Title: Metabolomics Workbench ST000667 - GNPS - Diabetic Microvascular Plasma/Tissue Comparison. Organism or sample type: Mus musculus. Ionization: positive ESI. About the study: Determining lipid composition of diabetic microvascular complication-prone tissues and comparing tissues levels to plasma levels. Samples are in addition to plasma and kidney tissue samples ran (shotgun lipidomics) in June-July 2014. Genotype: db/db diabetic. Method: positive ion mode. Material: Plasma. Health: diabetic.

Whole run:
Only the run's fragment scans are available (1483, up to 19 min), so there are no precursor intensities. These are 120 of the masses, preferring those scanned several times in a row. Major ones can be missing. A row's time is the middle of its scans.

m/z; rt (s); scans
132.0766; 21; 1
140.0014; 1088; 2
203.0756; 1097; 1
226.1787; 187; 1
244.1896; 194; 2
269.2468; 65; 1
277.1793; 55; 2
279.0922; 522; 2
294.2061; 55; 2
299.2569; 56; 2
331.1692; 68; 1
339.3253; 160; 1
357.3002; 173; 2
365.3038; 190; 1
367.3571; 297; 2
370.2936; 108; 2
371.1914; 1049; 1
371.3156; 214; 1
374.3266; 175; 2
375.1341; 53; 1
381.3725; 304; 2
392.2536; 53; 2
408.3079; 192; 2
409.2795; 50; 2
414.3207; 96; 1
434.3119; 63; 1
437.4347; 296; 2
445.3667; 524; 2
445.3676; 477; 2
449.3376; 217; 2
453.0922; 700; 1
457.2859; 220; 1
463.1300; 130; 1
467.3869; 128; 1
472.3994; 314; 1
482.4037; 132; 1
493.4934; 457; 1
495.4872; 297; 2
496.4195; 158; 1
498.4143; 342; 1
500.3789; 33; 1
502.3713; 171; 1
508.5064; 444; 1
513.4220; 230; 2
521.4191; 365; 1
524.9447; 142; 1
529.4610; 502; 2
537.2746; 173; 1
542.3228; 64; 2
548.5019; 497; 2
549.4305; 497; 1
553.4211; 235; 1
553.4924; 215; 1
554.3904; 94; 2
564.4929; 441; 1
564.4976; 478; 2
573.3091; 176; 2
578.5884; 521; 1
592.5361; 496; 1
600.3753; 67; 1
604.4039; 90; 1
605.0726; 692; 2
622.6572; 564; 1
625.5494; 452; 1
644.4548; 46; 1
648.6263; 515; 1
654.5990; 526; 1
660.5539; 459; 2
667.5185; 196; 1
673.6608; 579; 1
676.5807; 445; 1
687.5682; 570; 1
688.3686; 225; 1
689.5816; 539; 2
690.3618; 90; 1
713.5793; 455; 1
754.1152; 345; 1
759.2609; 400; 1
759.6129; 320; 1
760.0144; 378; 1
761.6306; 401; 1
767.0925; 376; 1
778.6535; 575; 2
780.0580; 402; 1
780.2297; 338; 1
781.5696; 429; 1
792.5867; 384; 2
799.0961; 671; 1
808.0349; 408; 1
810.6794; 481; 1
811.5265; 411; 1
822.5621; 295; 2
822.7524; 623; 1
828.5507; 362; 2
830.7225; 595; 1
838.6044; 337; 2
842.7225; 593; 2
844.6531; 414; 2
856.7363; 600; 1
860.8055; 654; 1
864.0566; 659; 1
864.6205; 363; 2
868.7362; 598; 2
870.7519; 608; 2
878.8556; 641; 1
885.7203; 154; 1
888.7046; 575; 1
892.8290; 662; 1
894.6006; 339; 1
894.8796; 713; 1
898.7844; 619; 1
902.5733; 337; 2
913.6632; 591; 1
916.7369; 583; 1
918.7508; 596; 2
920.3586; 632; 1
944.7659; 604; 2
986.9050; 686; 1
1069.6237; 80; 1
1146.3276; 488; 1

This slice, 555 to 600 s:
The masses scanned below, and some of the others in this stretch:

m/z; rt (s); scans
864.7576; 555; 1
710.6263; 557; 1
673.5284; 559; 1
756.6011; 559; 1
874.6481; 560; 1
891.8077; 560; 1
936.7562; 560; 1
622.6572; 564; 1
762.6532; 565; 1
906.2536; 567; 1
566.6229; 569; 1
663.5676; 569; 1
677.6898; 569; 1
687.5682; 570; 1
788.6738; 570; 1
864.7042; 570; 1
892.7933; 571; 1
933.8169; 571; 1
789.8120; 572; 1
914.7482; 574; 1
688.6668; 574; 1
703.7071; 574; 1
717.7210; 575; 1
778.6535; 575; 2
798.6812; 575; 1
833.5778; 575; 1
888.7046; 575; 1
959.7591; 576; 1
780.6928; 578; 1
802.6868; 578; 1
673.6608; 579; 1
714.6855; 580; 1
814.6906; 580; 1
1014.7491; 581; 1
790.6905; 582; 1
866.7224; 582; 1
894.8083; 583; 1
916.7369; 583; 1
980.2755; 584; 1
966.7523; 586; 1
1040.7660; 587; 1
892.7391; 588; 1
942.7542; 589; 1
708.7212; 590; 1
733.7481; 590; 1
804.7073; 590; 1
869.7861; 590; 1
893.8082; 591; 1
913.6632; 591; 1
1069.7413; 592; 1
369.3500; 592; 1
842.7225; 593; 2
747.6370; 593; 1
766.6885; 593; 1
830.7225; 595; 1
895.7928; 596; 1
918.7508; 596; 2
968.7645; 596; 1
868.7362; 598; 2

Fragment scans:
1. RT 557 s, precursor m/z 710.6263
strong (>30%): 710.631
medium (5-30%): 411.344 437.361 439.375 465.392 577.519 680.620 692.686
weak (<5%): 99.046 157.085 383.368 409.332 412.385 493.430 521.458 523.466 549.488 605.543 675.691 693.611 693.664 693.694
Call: The ion is C43H84NO6+. Estimated probability 1.00. Likely class: Glycerolipids.
Annotated peaks: 383.368 C28H47+; 409.332 C25H45O4+; 437.361 C27H49O4+; 465.392 C29H53O4+; 521.458 C33H61O4+; 549.488 C35H65O4+; 577.519 C37H69O4+; 680.620 C42H82NO5+ loss of CH2O; 710.631 C43H84NO6+ precursor

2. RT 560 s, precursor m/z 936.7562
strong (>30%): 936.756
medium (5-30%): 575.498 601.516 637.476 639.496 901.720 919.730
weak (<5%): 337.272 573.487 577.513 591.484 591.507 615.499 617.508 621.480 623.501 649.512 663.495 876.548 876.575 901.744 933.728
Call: Precursor loses NH3 to 919.730, H2O + NH3 to 901.720. Formula: undetermined. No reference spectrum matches.

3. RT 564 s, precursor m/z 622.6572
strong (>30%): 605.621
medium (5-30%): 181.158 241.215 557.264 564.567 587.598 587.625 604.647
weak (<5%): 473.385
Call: Candidate ion formulas, none certain: C40H84N3O+, score 0.09. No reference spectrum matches.

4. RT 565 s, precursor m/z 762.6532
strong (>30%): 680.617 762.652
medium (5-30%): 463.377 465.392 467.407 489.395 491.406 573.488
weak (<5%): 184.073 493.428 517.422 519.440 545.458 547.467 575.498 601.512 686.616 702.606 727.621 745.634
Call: Formula: undetermined. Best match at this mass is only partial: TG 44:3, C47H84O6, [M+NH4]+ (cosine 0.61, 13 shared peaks).

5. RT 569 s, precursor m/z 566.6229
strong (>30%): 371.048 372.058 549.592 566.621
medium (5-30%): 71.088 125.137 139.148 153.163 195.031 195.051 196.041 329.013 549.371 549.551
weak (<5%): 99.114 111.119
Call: Ion formula probably C38H80NO+.

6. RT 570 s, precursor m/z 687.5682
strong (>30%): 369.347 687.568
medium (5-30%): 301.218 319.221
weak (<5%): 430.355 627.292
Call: Tentatively the lipid CE 18:2;O (C45H76O3, [M+Na]+). Another ion of the same compound would help confirm this. Estimated probability 0.68.
Annotated peaks: 301.218 C20H29O2+; 687.568 C45H76NaO3+ precursor

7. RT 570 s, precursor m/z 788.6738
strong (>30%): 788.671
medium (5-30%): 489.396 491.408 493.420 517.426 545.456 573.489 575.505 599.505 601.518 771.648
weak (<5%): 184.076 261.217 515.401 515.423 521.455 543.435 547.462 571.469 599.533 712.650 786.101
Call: The ion is C49H90NO6+. Estimated probability 1.00.
Annotated peaks: 184.076 C12H10NO+; 489.396 C31H53O4+; 491.408 C31H55O4+; 517.426 C33H57O4+; 521.455 C33H61O4+; 545.456 C35H61O4+; 547.462 C34H61NO4+•; 571.469 C37H63O4+; 573.489 C37H65O4+; 575.505 C37H67O4+; 599.505 C39H67O4+; 601.518 C39H69O4+; 771.648 C49H87O6+ loss of NH3; 788.671 C49H90NO6+ precursor

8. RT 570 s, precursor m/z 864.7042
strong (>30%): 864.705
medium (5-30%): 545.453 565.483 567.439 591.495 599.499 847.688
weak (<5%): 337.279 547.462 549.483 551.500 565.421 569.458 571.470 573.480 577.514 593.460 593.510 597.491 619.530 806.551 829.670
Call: triacylglycerol; TG 52:8; C55H90O6; [M+NH4]+. Sum composition; the individual chains are not resolved.
Annotated peaks: 547.462 C34H61NO4+•; 565.483 C35H65O5+; 567.439 C37H59O4+; 569.458 C37H61O4+; 571.470 C37H63O4+; 591.495 C37H67O5+; 593.460 C39H61O4+; 597.491 C39H65O4+; 619.530 C39H71O5+; 829.670 C55H89O5+ loss of H2O + NH3; 864.705 C55H94NO6+ precursor

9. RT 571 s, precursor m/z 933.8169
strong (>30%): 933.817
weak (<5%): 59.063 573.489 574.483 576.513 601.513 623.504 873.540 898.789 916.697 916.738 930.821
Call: Ion formula probably C57H109N2O7+. Another ion of the same compound would help confirm this.

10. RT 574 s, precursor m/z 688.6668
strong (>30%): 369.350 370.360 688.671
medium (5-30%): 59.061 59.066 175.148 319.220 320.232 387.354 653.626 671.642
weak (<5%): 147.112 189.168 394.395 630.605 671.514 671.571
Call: Precursor loses NH3 to 671.642. By mass alone: 147.112 C6H15N2O2+, 59.061 C2H7N2+. Candidate ion formulas, none certain: C44H86N3O2+, score 0.45. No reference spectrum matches.

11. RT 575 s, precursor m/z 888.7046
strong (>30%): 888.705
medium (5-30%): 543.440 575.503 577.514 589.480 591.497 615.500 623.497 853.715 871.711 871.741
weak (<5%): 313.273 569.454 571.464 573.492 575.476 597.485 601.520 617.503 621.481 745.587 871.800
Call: The ion is C57H94NO6+. Estimated probability 0.98.
Annotated peaks: 313.273 C19H37O3+; 543.440 C35H59O4+; 569.454 C37H61O4+; 575.503 C37H67O4+; 589.480 C37H65O5+; 591.497 C37H67O5+; 597.485 C39H65O4+; 601.520 C39H69O4+; 615.500 C39H67O5+; 888.705 C57H94NO6+ precursor

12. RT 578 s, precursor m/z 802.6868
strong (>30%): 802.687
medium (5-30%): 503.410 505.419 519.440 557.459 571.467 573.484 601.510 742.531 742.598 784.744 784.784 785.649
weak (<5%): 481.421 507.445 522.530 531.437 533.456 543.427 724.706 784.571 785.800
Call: The ion is C50H92NO6+. A better scan would help confirm this.

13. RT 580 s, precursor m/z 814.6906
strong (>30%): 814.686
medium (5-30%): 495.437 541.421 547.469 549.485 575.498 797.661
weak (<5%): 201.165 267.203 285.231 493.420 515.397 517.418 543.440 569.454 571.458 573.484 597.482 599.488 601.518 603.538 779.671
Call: Level 3: TG 48:5 | C51H88O6 | [M+NH4]+.
Annotated peaks: 201.165 C15H21+; 515.397 C32H53NO4+•; 543.440 C35H59O4+; 549.485 C35H65O4+; 569.454 C37H61O4+; 573.484 C37H65O4+; 601.518 C39H69O4+; 603.538 C39H71O4+; 797.661 C51H89O6+ loss of NH3; 814.686 C51H92NO6+ precursor

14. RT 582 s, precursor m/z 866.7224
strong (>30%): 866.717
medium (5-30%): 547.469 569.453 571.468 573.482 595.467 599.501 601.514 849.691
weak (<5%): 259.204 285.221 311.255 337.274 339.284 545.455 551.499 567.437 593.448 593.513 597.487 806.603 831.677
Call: triacylglycerol; TG 52:7; C55H92O6; [M+NH4]+. Only the total of carbons and double bonds is known.
Annotated peaks: 259.204 C18H27O+; 285.221 C20H29O+; 337.274 C21H37O3+; 545.455 C35H61O4+; 569.453 C37H61O4+; 593.513 C37H69O5+; 597.487 C39H65O4+; 599.501 C39H67O4+; 849.691 C55H93O6+ loss of NH3; 866.717 C55H96NO6+ precursor

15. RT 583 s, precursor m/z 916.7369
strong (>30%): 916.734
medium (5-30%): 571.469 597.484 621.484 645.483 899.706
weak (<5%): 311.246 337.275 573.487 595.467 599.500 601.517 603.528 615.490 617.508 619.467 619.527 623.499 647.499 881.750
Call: [M+NH4]+ of TG 56:10, C59H94O6 (rule-based lipid annotation).
Annotated peaks: 337.275 C21H37O3+; 571.469 C37H63O4+; 573.487 C37H65O4+; 597.484 C39H65O4+; 601.517 C39H69O4+; 619.527 C39H71O5+; 916.734 C59H98NO6+ precursor

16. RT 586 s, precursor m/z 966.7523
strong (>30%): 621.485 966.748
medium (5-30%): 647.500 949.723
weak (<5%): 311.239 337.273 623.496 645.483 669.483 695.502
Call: [M+NH4]+ of TG 60:13, C63H96O6 (rule-based lipid annotation). Sum composition; the individual chains are not resolved.
Annotated peaks: 311.239 C22H31O+; 337.273 C21H37O3+; 621.485 C41H65O4+; 647.500 C43H67O4+; 695.502 C47H67O4+; 949.723 C63H97O6+ loss of NH3; 966.748 C63H100NO6+ precursor

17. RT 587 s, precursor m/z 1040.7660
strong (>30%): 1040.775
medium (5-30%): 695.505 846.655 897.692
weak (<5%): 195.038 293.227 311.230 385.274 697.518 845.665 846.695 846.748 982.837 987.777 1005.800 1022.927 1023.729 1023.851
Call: Ion formula probably C69H102NO6+. Estimated probability 0.59.
Annotated peaks: 293.227 C22H29+; 385.274 C25H37O3+; 695.505 C47H67O4+; 697.518 C47H69O4+; 846.655 C61H84NO+; 846.748 C60H96NO+; 1040.775 C69H102NO6+ precursor

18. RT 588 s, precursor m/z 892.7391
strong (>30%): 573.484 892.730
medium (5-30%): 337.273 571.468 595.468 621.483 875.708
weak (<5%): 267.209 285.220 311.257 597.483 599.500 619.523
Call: triacylglycerol; TG 54:8; C57H94O6; [M+NH4]+. Only the total of carbons and double bonds is known.
Annotated peaks: 267.209 C20H27+; 285.220 C20H29O+; 311.257 C19H35O3+; 337.273 C21H37O3+; 573.484 C37H65O4+; 599.500 C39H67O4+; 875.708 C57H95O6+ loss of NH3; 892.730 C57H98NO6+ precursor

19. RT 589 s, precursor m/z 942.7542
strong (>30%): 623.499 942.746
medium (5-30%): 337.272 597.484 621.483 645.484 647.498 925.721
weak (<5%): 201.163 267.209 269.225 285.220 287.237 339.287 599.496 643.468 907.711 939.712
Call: The ion is best explained as C61H100NO6+.
Annotated peaks: 201.163 C15H21+; 267.209 C20H27+; 269.225 C20H29+; 285.220 C20H29O+; 287.237 C20H31O+; 337.272 C21H37O3+; 645.484 C43H65O4+; 942.746 C61H100NO6+ precursor

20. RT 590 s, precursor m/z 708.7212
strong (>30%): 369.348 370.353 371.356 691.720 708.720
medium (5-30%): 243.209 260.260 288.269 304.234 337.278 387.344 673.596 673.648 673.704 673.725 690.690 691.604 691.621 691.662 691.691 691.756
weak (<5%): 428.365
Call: Ion formula probably C46H94NO3+.

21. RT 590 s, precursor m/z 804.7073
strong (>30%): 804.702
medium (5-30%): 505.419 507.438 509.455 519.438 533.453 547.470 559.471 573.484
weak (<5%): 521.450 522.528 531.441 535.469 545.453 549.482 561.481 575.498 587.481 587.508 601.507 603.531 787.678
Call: Level 4: C50H94NO6+.
Annotated peaks: 507.438 C32H59O4+; 509.455 C32H61O4+; 519.438 C33H59O4+; 522.528 C34H68NO2+; 531.441 C34H59O4+; 535.469 C34H63O4+; 545.453 C35H61O4+; 547.470 C35H63O4+; 559.471 C36H63O4+; 601.507 C38H67NO4+•; 787.678 C50H91O6+ loss of NH3; 804.702 C50H94NO6+ precursor

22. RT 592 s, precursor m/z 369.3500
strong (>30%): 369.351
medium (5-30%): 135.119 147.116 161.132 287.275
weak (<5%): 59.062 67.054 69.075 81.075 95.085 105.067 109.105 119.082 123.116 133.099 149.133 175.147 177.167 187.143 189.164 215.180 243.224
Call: The ion is C27H45+. Estimated probability 0.98. Likely class: Steroids and steroid derivatives.
Annotated peaks: 67.054 C5H7+; 95.085 C7H11+; 147.116 C11H15+; 149.133 C11H17+; 161.132 C12H17+; 175.147 C13H19+; 189.164 C14H21+; 215.180 C16H23+; 287.275 C21H35+ loss of C6H10; 369.351 C27H45+ precursor

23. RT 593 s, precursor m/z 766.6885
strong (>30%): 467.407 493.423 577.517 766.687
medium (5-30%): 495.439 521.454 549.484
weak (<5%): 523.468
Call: triacylglycerol; TG 44:1; C47H88O6; [M+NH4]+.
Annotated peaks: 467.407 C29H55O4+; 493.423 C31H57O4+; 495.439 C31H59O4+; 521.454 C33H61O4+; 549.484 C35H65O4+; 577.517 C37H69O4+; 766.687 C47H92NO6+ precursor

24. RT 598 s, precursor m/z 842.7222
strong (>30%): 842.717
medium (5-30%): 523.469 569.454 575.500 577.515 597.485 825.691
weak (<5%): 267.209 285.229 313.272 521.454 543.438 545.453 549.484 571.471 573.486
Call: Level 3: TG 50:5 | C53H92O6 | [M+NH4]+.
Annotated peaks: 267.209 C20H27+; 521.454 C33H61O4+; 523.469 C33H63O4+; 543.438 C35H59O4+; 549.484 C35H65O4+; 569.454 C37H61O4+; 571.471 C37H63O4+; 573.486 C37H65O4+; 575.500 C37H67O4+; 597.485 C39H65O4+; 842.717 C53H96NO6+ precursor

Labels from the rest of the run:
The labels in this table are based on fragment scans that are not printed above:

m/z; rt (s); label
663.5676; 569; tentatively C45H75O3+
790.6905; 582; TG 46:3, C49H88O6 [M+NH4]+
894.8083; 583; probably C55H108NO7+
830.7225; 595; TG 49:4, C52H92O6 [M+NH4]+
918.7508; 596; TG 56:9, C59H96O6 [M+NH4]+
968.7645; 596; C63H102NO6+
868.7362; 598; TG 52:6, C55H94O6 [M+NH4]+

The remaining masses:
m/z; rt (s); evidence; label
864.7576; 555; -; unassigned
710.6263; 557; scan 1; C43H84NO6+
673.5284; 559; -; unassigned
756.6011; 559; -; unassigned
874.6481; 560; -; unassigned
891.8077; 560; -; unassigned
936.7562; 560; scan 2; unassigned
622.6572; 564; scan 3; unassigned
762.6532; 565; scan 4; unassigned
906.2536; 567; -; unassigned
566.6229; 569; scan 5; tentatively C38H80NO+
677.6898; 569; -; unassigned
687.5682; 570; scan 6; tentatively CE 18:2;O, C45H76O3 [M+Na]+
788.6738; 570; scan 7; C49H90NO6+
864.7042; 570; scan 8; TG 52:8, C55H90O6 [M+NH4]+
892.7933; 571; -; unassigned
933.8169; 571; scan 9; tentatively C57H109N2O7+
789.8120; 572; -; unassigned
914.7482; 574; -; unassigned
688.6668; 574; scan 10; unassigned
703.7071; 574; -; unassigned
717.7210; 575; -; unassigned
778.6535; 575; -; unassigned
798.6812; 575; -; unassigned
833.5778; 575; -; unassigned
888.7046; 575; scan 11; C57H94NO6+
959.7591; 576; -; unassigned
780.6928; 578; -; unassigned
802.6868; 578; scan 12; probably C50H92NO6+
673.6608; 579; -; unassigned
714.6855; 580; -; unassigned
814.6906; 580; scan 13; TG 48:5, C51H88O6 [M+NH4]+
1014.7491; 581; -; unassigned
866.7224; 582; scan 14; TG 52:7, C55H92O6 [M+NH4]+
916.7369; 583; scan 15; TG 56:10, C59H94O6 [M+NH4]+
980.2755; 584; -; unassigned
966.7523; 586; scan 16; TG 60:13, C63H96O6 [M+NH4]+
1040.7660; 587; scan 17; tentatively C69H102NO6+
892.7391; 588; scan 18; TG 54:8, C57H94O6 [M+NH4]+
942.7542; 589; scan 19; C61H100NO6+
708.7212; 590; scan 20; tentatively C46H94NO3+
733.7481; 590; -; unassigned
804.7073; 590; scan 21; C50H94NO6+
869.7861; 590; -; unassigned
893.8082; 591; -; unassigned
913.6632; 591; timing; probably [M+K]+ of the molecule that gives 892.7391 (TG 54:8)
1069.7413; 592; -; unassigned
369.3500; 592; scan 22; C27H45+
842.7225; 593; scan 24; TG 50:5, C53H92O6 [M+NH4]+
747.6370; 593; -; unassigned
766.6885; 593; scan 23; TG 44:1, C47H88O6 [M+NH4]+
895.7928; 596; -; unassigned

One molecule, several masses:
- At 588 s, 2 masses probably come from one molecule, TG 54:8 (C57H94O6): 892.7391 [M+NH4]+ and 913.6632 [M+K]+.